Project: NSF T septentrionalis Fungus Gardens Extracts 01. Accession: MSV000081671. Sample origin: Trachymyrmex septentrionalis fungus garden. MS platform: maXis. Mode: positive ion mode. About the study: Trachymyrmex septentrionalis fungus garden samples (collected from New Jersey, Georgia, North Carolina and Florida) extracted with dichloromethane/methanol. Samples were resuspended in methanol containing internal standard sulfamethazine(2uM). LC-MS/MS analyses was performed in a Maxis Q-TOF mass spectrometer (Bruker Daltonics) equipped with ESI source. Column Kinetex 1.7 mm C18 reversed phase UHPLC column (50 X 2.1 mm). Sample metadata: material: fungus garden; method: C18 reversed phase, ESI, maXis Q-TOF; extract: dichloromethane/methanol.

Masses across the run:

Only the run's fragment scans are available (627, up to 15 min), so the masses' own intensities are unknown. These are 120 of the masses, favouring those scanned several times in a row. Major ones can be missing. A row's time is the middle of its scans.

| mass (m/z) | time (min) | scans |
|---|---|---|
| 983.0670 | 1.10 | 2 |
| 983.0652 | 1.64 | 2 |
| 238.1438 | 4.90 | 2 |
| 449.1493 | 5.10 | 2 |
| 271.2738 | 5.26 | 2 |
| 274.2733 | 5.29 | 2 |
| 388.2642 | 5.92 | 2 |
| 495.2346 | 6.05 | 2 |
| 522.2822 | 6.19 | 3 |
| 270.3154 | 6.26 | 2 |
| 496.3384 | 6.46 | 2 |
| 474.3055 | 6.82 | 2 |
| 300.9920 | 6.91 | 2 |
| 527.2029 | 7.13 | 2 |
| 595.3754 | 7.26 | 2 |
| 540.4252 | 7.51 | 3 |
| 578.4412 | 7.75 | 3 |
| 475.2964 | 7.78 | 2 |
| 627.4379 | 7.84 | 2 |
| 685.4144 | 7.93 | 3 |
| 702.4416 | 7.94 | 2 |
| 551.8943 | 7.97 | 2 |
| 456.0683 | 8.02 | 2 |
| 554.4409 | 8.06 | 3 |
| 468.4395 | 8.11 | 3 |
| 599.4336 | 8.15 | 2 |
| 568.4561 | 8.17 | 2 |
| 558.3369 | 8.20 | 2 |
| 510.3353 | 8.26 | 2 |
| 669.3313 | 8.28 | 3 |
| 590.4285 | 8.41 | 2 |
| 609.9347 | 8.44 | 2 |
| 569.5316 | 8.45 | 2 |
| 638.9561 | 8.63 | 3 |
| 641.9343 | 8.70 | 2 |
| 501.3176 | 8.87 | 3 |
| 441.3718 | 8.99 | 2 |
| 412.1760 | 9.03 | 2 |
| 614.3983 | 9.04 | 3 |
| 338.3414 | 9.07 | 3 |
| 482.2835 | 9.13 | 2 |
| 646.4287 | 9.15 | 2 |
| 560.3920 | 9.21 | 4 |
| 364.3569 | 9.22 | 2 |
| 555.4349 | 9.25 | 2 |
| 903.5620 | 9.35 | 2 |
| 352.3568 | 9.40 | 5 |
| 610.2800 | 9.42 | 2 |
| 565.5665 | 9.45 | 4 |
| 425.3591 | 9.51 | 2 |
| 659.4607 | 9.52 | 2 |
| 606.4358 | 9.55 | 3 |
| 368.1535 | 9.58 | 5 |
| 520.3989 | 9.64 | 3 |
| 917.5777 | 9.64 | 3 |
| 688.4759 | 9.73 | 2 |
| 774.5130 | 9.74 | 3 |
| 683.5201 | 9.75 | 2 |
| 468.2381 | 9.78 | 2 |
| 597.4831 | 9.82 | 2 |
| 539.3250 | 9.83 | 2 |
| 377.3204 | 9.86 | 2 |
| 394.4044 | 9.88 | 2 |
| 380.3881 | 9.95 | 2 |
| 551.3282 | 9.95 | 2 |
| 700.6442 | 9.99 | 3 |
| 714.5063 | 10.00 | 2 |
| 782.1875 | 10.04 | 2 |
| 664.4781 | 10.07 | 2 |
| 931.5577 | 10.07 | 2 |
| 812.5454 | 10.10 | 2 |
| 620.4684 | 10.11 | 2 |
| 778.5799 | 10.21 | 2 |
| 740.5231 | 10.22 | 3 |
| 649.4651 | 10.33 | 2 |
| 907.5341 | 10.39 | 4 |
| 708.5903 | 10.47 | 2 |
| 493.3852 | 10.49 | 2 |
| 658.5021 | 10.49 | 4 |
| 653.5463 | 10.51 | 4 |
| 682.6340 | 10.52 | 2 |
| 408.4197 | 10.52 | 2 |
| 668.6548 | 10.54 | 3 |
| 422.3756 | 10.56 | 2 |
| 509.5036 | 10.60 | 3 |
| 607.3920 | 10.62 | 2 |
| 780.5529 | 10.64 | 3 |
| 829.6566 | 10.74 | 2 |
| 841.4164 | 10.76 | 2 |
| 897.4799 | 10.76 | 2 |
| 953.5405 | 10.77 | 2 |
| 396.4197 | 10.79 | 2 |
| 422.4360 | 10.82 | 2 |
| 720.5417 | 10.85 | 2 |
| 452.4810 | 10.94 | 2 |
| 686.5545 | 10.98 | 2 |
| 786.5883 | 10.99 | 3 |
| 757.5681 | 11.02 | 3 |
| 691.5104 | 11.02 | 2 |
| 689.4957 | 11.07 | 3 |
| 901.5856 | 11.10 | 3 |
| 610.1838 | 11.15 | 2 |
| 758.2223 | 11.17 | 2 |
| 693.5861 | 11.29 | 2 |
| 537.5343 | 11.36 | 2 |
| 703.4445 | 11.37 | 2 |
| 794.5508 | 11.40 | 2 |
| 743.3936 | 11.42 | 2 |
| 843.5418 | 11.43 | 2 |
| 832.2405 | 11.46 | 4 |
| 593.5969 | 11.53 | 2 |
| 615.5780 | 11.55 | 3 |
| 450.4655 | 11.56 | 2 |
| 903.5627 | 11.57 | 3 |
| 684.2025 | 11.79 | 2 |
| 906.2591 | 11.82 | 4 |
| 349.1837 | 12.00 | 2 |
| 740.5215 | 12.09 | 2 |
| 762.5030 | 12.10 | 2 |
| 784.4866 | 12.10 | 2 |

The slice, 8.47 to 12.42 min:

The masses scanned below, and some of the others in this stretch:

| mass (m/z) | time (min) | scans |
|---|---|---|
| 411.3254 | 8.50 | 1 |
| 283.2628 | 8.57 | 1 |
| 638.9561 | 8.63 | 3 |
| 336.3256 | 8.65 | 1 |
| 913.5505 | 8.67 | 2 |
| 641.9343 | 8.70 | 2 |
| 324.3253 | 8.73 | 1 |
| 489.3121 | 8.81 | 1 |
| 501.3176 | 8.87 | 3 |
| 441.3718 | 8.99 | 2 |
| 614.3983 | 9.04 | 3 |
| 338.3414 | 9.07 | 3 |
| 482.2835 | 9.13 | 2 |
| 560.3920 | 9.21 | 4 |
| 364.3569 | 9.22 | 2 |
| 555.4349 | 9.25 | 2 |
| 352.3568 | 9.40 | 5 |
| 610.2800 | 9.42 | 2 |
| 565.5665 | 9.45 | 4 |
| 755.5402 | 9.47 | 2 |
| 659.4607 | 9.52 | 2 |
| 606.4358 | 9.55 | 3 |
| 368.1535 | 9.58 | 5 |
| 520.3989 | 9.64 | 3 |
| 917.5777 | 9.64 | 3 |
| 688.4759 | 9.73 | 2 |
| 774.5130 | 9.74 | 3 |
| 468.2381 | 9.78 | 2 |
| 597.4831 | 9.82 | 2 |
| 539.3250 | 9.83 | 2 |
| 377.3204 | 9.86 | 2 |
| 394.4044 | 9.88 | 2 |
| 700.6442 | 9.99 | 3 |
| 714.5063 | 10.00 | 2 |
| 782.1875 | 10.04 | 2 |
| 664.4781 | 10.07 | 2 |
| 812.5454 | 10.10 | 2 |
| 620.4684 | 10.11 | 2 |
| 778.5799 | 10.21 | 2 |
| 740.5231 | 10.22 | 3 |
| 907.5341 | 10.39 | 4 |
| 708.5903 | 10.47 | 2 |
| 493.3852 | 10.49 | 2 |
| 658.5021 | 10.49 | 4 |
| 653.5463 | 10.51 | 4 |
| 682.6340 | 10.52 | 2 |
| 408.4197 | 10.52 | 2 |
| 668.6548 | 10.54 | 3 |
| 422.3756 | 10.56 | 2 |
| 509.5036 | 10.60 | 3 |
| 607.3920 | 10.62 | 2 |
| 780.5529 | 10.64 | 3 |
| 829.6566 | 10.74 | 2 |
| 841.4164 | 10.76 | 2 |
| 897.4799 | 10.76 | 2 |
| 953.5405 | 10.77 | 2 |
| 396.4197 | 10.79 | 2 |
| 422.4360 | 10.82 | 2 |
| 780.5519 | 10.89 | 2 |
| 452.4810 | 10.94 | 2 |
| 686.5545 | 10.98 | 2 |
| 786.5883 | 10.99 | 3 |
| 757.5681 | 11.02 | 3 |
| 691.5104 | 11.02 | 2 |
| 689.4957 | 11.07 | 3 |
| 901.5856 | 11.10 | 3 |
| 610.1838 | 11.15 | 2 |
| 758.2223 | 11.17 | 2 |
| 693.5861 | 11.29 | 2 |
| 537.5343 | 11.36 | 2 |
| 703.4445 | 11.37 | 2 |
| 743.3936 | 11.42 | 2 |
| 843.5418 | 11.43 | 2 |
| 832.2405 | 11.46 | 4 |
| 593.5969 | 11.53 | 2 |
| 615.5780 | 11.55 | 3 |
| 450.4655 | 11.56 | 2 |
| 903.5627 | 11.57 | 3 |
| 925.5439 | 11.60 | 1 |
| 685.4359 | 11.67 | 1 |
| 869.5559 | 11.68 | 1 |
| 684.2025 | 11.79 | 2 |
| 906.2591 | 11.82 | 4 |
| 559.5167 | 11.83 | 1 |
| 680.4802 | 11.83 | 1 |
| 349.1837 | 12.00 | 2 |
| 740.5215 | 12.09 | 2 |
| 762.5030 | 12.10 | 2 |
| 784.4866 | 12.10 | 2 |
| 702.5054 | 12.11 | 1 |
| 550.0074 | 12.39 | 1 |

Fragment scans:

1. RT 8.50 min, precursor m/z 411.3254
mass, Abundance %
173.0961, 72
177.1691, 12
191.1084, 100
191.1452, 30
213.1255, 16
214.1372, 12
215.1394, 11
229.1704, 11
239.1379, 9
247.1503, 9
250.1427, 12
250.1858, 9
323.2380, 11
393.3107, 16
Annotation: Composition C28H43O2+; not identified further.

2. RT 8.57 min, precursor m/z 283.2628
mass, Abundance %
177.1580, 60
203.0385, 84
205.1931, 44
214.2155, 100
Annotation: Tentative composition C18H35O2+.

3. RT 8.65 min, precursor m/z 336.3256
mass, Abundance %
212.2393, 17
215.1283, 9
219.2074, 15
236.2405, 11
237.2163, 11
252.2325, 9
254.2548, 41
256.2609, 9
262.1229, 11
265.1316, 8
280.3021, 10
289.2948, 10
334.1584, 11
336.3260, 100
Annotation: Composition C22H42NO+; not identified further. A better scan would help confirm this.

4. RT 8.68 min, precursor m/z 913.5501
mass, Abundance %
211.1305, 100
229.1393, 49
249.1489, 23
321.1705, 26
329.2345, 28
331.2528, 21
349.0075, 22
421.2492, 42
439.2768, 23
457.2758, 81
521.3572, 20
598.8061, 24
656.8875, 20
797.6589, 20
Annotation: Tentative composition C48H81O16+. A better scan would help confirm this. Much of the strong signal is not assigned to this ion.

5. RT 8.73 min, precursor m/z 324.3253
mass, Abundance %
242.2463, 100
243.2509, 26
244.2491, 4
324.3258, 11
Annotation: Composition C21H42NO+; not identified further. A better scan would help confirm this.

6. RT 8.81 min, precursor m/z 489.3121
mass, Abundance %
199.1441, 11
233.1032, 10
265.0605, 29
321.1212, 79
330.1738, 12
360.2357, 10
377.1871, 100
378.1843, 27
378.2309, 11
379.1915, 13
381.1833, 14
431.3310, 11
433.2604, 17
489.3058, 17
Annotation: Tentative composition C29H46O4P+. A better scan would help confirm this. Much of the strong signal is not assigned to this ion.

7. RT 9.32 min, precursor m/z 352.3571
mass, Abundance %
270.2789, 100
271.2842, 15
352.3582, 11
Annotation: Ion C23H46NO+, likely [M+H]+ of C23H45NO; structure open.
Candidates for C23H45NO [M+H]+, with the chance of each: N-cyclohexylheptadecanamide, CCCCCCCCCCCCCCCCC(=O)NC1CCCCC1: 25% | CCCCCCCCCCCCCCCC(=O)N(C)C1CCCCC1 (in silico): 4% | not listed: 71%
Peak formulas, by exact mass: 352.3582: C23H46NO+ (precursor) | 270.2789: C17H36NO+ loss of C6H10

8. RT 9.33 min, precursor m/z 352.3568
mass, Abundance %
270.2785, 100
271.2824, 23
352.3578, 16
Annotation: Ion C23H46NO+, likely [M+H]+ of C23H45NO; structure open.
Candidates for C23H45NO [M+H]+, with the chance of each: N-cyclohexylheptadecanamide, CCCCCCCCCCCCCCCCC(=O)NC1CCCCC1: 25% | CCCCCCCCCCCCCCCC(=O)N(C)C1CCCCC1 (in silico): 4% | not listed: 71%
Peak formulas, by exact mass: 352.3578: C23H46NO+ (precursor) | 270.2785: C17H36NO+ loss of C6H10

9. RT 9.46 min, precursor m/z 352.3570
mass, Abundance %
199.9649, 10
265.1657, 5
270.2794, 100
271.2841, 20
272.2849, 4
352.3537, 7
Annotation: Tentative composition C23H46NO+. A better scan would help confirm this.
Peak formulas, by exact mass: 352.3537: C23H46NO+ (precursor) | 270.2794: C17H36NO+ loss of C6H10

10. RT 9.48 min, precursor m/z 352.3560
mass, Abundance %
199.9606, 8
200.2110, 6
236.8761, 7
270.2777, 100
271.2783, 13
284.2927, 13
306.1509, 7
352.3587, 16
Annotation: Tentative composition C23H46NO+. A better scan would help confirm this.
Peak formulas, by exact mass: 352.3587: C23H46NO+ (precursor) | 270.2777: C17H36NO+ loss of C6H10

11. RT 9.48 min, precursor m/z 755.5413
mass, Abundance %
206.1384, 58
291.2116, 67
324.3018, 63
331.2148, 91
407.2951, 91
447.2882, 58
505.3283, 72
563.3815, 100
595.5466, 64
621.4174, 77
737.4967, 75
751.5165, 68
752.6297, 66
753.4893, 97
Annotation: Tentative composition C44H76NaO8+. This ion alone may not settle the call. Much of the strong signal is not assigned to this ion.

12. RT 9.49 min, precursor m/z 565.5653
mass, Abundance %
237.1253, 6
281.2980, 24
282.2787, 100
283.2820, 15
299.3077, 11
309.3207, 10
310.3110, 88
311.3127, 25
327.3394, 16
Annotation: [M+H]+ of C36H72N2O2; probably N-[2-(hexadecanoylamino)ethyl]octadecanamide, CCCCCCCCCCCCCCCCCC(=O)NCCNC(=O)CCCCCCCCCCCCCCC or a near isomer. Class: Fatty Acyls. A better scan would help confirm this.
Peak formulas, by exact mass: 310.3110: C20H40NO+ | 282.2787: C18H36NO+

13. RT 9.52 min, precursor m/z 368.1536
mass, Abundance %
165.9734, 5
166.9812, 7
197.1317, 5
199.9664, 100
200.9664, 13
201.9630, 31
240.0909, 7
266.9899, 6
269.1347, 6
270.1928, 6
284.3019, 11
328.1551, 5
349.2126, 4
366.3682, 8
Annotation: Tentative composition C19H30NS3+. A better scan would help confirm this. Much of the strong signal is not assigned to this ion.

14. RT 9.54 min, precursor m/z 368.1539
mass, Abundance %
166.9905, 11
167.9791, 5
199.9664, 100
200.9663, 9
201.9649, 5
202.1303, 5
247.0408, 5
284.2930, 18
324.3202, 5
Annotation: Tentative composition C19H30NS3+. Much of the strong signal is not assigned to this ion.

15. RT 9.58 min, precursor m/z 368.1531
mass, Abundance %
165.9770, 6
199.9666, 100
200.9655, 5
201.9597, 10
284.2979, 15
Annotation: Tentative composition C19H30NS3+. Much of the strong signal is not assigned to this ion.

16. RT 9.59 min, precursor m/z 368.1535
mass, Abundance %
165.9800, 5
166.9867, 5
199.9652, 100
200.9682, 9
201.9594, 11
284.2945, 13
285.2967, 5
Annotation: Tentative composition C19H30NS3+. Much of the strong signal is not assigned to this ion.

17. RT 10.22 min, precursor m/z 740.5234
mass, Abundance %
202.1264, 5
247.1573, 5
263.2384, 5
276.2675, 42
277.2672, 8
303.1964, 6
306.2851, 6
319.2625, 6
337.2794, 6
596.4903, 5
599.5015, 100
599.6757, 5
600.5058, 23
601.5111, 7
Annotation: PE 36:4, C41H74NO8P, [M+H]+; phosphatidylethanolamine by its class-specific fragments. Only the total of carbons and double bonds is known.
Peak formulas, by exact mass: 599.5015: C39H67O4+ loss of C2H8NO4P | 319.2625: C21H35O2+ | 303.1964: C19H27O3+ | 276.2675: C19H34N+

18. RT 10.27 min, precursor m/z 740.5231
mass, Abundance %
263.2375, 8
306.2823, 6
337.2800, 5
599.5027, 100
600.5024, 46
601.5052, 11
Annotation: Lipid: PE 36:4 (C41H74NO8P, [M+H]+). Only the total of carbons and double bonds is known.
Peak formulas, by exact mass: 599.5027: C39H67O4+ loss of C2H8NO4P | 263.2375: C18H31O+

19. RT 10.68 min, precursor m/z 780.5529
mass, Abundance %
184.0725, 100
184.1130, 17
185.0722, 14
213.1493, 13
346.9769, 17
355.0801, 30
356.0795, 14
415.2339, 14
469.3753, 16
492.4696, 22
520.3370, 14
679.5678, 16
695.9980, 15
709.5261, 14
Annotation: Level 3: PC 36:5 | C44H78NO8P | [M+H]+.
Peak formulas, by exact mass: 679.5678: C41H78NO4P+• | 520.3370: C26H51NO7P+ | 213.1493: C12H21O3+ | 184.0725: C5H15NO4P+

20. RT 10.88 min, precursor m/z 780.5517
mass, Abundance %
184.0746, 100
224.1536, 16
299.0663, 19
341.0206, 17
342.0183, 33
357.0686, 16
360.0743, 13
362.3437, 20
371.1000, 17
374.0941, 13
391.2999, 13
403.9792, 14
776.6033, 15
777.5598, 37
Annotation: Lipid: PC 36:5 (C44H78NO8P, [M+H]+).
Peak formulas, by exact mass: 391.2999: C28H39O+ | 299.0663: C13H16O6P+

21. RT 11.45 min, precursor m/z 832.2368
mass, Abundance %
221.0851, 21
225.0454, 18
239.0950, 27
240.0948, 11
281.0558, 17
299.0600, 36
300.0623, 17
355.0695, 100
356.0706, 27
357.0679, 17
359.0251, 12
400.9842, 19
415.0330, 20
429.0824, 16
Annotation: Likely siloxane background ion. A better scan would help confirm this.

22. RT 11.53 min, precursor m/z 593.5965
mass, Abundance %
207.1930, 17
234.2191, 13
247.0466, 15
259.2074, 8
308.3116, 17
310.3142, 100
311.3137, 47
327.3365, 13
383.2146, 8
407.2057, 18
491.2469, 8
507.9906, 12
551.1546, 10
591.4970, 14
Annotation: Tentative composition C38H77N2O2+. Much of the strong signal is not assigned to this ion.

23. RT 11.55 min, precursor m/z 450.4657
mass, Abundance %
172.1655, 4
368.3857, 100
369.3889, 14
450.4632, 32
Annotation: Tentative composition C30H60NO+. A better scan would help confirm this.

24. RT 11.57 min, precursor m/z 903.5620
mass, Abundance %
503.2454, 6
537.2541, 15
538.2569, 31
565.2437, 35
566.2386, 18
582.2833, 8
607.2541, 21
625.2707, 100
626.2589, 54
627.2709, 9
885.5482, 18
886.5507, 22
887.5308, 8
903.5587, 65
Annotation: Likely siloxane background ion. A better scan would help confirm this.

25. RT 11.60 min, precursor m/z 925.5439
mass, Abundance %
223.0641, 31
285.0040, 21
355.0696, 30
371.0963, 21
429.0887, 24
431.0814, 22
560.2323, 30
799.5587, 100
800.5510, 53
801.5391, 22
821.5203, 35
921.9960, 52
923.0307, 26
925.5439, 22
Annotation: Tentative composition C55H74N4NaO7+. A better scan would help confirm this.
Peak formulas, by exact mass: 925.5439: C55H74N4NaO7+ (precursor) | 800.5510: C54H71N3NaO+ loss of CH3NO6 | 371.0963: C15H16N4NaO6+

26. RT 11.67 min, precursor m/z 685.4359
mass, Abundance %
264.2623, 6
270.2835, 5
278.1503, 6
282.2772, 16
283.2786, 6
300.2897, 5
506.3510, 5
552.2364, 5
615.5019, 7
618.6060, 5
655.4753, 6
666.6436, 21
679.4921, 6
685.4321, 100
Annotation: Tentative composition C42H63NaO4P+. This ion alone may not settle the call.

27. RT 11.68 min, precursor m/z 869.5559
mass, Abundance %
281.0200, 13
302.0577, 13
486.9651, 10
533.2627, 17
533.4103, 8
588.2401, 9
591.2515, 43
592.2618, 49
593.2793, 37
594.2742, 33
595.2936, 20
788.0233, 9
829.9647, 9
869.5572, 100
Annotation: Tentative composition C55H73N4O5+.

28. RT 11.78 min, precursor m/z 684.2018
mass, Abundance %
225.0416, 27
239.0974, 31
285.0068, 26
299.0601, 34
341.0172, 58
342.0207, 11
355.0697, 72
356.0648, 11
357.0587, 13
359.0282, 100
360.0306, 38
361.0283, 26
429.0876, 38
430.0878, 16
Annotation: Likely siloxane background ion.

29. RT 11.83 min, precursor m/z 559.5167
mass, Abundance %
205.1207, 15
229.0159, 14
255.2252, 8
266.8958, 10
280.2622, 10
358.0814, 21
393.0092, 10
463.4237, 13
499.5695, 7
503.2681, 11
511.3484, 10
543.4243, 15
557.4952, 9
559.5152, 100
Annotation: Tentative composition C34H68N2NaO2+. This ion alone may not settle the call.

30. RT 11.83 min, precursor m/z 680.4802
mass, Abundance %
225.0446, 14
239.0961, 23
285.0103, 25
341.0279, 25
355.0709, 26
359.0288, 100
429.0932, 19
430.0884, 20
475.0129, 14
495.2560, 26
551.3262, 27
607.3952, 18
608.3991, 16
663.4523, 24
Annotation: Likely siloxane background ion. A better scan would help confirm this.

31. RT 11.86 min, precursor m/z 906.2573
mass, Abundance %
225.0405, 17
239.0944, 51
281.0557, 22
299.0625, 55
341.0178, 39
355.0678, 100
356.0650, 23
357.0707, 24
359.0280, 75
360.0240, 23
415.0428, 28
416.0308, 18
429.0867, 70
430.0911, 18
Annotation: Likely siloxane background ion. A better scan would help confirm this.

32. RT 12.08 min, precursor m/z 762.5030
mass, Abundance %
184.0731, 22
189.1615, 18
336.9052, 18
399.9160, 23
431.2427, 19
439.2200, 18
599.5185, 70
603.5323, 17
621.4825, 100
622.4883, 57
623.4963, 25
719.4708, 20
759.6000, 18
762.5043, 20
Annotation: Tentative composition C41H74NNaO8P+.

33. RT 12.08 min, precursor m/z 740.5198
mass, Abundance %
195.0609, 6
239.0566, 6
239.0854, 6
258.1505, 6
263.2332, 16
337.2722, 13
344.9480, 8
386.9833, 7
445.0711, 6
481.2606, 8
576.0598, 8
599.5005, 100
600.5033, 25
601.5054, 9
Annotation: phosphatidylethanolamine; PE 36:4; C41H74NO8P; [M+H]+. Only the total of carbons and double bonds is known.
Peak formulas, by exact mass: 599.5005: C39H67O4+ loss of C2H8NO4P | 337.2722: C21H37O3+ | 239.0854: C19H11+

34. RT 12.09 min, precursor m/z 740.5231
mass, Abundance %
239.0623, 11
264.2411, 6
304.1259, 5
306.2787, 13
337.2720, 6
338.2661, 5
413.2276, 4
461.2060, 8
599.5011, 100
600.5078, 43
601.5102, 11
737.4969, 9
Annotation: PE 36:4, C41H74NO8P, [M+H]+; phosphatidylethanolamine by its class-specific fragments. Only the total of carbons and double bonds is known.
Peak formulas, by exact mass: 600.5078: C39H68O4+• | 599.5011: C39H67O4+ loss of C2H8NO4P | 413.2276: C18H38O8P+ | 337.2720: C21H37O3+ | 306.2787: C20H36NO+

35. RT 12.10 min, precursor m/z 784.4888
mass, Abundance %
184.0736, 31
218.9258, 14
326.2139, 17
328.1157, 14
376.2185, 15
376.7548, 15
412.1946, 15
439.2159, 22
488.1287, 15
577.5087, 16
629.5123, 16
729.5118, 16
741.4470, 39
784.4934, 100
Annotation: Elutes with scan 33, and the two masses fit one molecule, C41H74NO8P, as [M+H]+ there and [M+2Na-H]+ here. Without that clue: The ion is best explained as C45H71NO8P+.
Peak formulas, by exact mass: 784.4934: C45H71NO8P+ (precursor) | 741.4470: C43H66O8P+ loss of C2H5N | 328.1157: C11H23NO8P+ | 184.0736: C5H15NO4P+

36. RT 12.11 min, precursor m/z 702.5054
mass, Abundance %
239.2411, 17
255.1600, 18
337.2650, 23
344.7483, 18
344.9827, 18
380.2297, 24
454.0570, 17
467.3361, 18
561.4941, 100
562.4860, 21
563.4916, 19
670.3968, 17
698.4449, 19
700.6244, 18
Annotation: Tentative composition C38H73NO8P+. Much of the strong signal is not assigned to this ion.

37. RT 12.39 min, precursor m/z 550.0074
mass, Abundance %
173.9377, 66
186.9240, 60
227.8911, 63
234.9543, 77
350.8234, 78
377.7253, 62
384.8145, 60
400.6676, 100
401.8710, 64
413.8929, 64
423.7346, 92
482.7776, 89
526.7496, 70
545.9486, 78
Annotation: Likely inorganic or metal-containing ion.

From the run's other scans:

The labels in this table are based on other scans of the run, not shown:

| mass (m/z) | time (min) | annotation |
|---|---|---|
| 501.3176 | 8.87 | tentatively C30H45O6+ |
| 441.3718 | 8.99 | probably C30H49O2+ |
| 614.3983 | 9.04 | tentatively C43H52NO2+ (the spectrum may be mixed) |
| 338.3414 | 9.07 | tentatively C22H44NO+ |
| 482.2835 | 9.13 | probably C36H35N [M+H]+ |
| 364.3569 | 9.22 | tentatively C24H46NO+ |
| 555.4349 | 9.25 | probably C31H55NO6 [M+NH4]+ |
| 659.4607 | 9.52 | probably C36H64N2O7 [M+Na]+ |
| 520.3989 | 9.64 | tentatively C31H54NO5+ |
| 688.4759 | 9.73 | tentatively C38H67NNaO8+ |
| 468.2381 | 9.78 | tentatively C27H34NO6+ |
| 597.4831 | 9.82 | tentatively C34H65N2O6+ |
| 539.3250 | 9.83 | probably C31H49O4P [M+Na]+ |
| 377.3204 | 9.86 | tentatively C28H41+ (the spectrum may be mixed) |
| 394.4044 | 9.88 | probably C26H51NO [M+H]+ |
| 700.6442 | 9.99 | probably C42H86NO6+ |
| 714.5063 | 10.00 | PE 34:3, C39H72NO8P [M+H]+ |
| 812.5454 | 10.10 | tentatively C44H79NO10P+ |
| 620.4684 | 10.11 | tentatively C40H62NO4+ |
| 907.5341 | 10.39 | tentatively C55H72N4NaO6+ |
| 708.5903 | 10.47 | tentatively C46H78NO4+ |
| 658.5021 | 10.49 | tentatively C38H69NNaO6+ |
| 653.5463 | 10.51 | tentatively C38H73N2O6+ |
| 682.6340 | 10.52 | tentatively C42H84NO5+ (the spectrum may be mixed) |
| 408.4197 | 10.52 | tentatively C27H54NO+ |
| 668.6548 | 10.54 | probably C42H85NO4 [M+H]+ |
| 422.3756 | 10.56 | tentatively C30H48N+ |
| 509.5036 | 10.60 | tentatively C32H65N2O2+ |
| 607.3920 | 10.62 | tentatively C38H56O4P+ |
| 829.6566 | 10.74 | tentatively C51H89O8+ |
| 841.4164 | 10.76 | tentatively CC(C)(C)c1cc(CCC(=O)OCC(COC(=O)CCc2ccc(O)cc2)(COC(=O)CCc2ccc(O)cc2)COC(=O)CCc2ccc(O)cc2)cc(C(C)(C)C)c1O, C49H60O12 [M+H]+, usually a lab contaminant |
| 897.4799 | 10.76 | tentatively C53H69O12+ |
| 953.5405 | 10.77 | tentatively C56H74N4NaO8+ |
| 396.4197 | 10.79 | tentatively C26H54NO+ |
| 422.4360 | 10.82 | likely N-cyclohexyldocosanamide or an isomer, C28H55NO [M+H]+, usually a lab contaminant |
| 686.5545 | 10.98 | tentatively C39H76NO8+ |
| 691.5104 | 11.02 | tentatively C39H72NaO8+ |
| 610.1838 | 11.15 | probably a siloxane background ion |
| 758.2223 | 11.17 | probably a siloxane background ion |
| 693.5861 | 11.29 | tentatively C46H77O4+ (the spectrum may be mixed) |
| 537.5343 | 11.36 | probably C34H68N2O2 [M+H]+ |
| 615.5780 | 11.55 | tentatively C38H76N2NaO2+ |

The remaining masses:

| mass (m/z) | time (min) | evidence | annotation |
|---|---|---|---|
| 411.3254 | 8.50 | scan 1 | probably C28H43O2+ |
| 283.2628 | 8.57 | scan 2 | tentatively C18H35O2+ |
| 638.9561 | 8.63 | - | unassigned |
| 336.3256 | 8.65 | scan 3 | probably C22H42NO+ |
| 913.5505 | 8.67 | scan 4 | tentatively C48H81O16+ (the spectrum may be mixed) |
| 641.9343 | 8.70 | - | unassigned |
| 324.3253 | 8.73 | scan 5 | probably C21H42NO+ |
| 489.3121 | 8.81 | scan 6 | tentatively C29H46O4P+ (the spectrum may be mixed) |
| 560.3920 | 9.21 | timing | probably [M+Na]+ of the molecule that gives 555.4349 (C31H55NO6) |
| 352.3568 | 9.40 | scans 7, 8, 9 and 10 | probably C23H45NO [M+H]+ |
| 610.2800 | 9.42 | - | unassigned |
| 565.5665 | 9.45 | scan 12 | likely N-[2-(hexadecanoylamino)ethyl]octadecanamide or an isomer, C36H72N2O2 [M+H]+, usually a lab contaminant |
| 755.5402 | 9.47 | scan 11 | tentatively C44H76NaO8+ (the spectrum may be mixed) |
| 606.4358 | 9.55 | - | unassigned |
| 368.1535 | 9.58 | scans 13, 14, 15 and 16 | tentatively C19H30NS3+ (the spectrum may be mixed) |
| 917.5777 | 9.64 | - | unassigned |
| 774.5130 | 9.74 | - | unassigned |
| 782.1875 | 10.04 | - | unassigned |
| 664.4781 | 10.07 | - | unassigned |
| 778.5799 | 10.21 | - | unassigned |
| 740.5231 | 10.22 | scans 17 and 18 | PE 36:4, C41H74NO8P [M+H]+ |
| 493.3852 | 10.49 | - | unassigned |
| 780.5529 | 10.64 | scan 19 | PC 36:5, C44H78NO8P [M+H]+ |
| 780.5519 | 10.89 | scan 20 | PC 36:5, C44H78NO8P [M+H]+ |
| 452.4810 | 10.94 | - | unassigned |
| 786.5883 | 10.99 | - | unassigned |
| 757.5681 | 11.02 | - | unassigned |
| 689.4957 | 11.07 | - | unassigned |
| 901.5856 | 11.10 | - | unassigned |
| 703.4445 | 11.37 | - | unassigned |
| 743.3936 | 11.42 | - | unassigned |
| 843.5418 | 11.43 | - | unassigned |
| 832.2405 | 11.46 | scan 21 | probably a siloxane background ion |
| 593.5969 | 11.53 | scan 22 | tentatively C38H77N2O2+ (the spectrum may be mixed) |
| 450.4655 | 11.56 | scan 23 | tentatively C30H60NO+ |
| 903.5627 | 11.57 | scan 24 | probably a siloxane background ion |
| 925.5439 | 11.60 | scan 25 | tentatively C55H74N4NaO7+ |
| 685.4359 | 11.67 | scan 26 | tentatively C42H63NaO4P+ |
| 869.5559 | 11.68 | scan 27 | tentatively C55H73N4O5+ |
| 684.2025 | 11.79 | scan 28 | probably a siloxane background ion |
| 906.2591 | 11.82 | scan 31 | probably a siloxane background ion |
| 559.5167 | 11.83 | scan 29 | tentatively C34H68N2NaO2+ |
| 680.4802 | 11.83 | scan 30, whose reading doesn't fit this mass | unassigned |
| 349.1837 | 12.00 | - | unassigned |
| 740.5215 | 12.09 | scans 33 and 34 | PE 36:4, C41H74NO8P [M+H]+ |
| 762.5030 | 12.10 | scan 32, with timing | probably [M+Na]+ of the molecule that gives 740.5215 (PE 36:4) |
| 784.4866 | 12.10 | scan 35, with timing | C45H71NO8P+, though it may just be [M+2Na-H]+ of the molecule that gives 740.5215 (PE 36:4) |
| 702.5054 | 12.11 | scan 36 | tentatively C38H73NO8P+ (the spectrum may be mixed) |
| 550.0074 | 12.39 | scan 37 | probably an inorganic or metal-containing ion |

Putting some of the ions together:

- At 9.25 min, 2 masses probably come from one molecule, C31H55NO6: 555.4349 [M+NH4]+ and 560.3920 [M+Na]+.
- At 12.09 min, 2 masses probably come from one molecule, PE 36:4 (C41H74NO8P): 740.5215 [M+H]+ and 762.5030 [M+Na]+.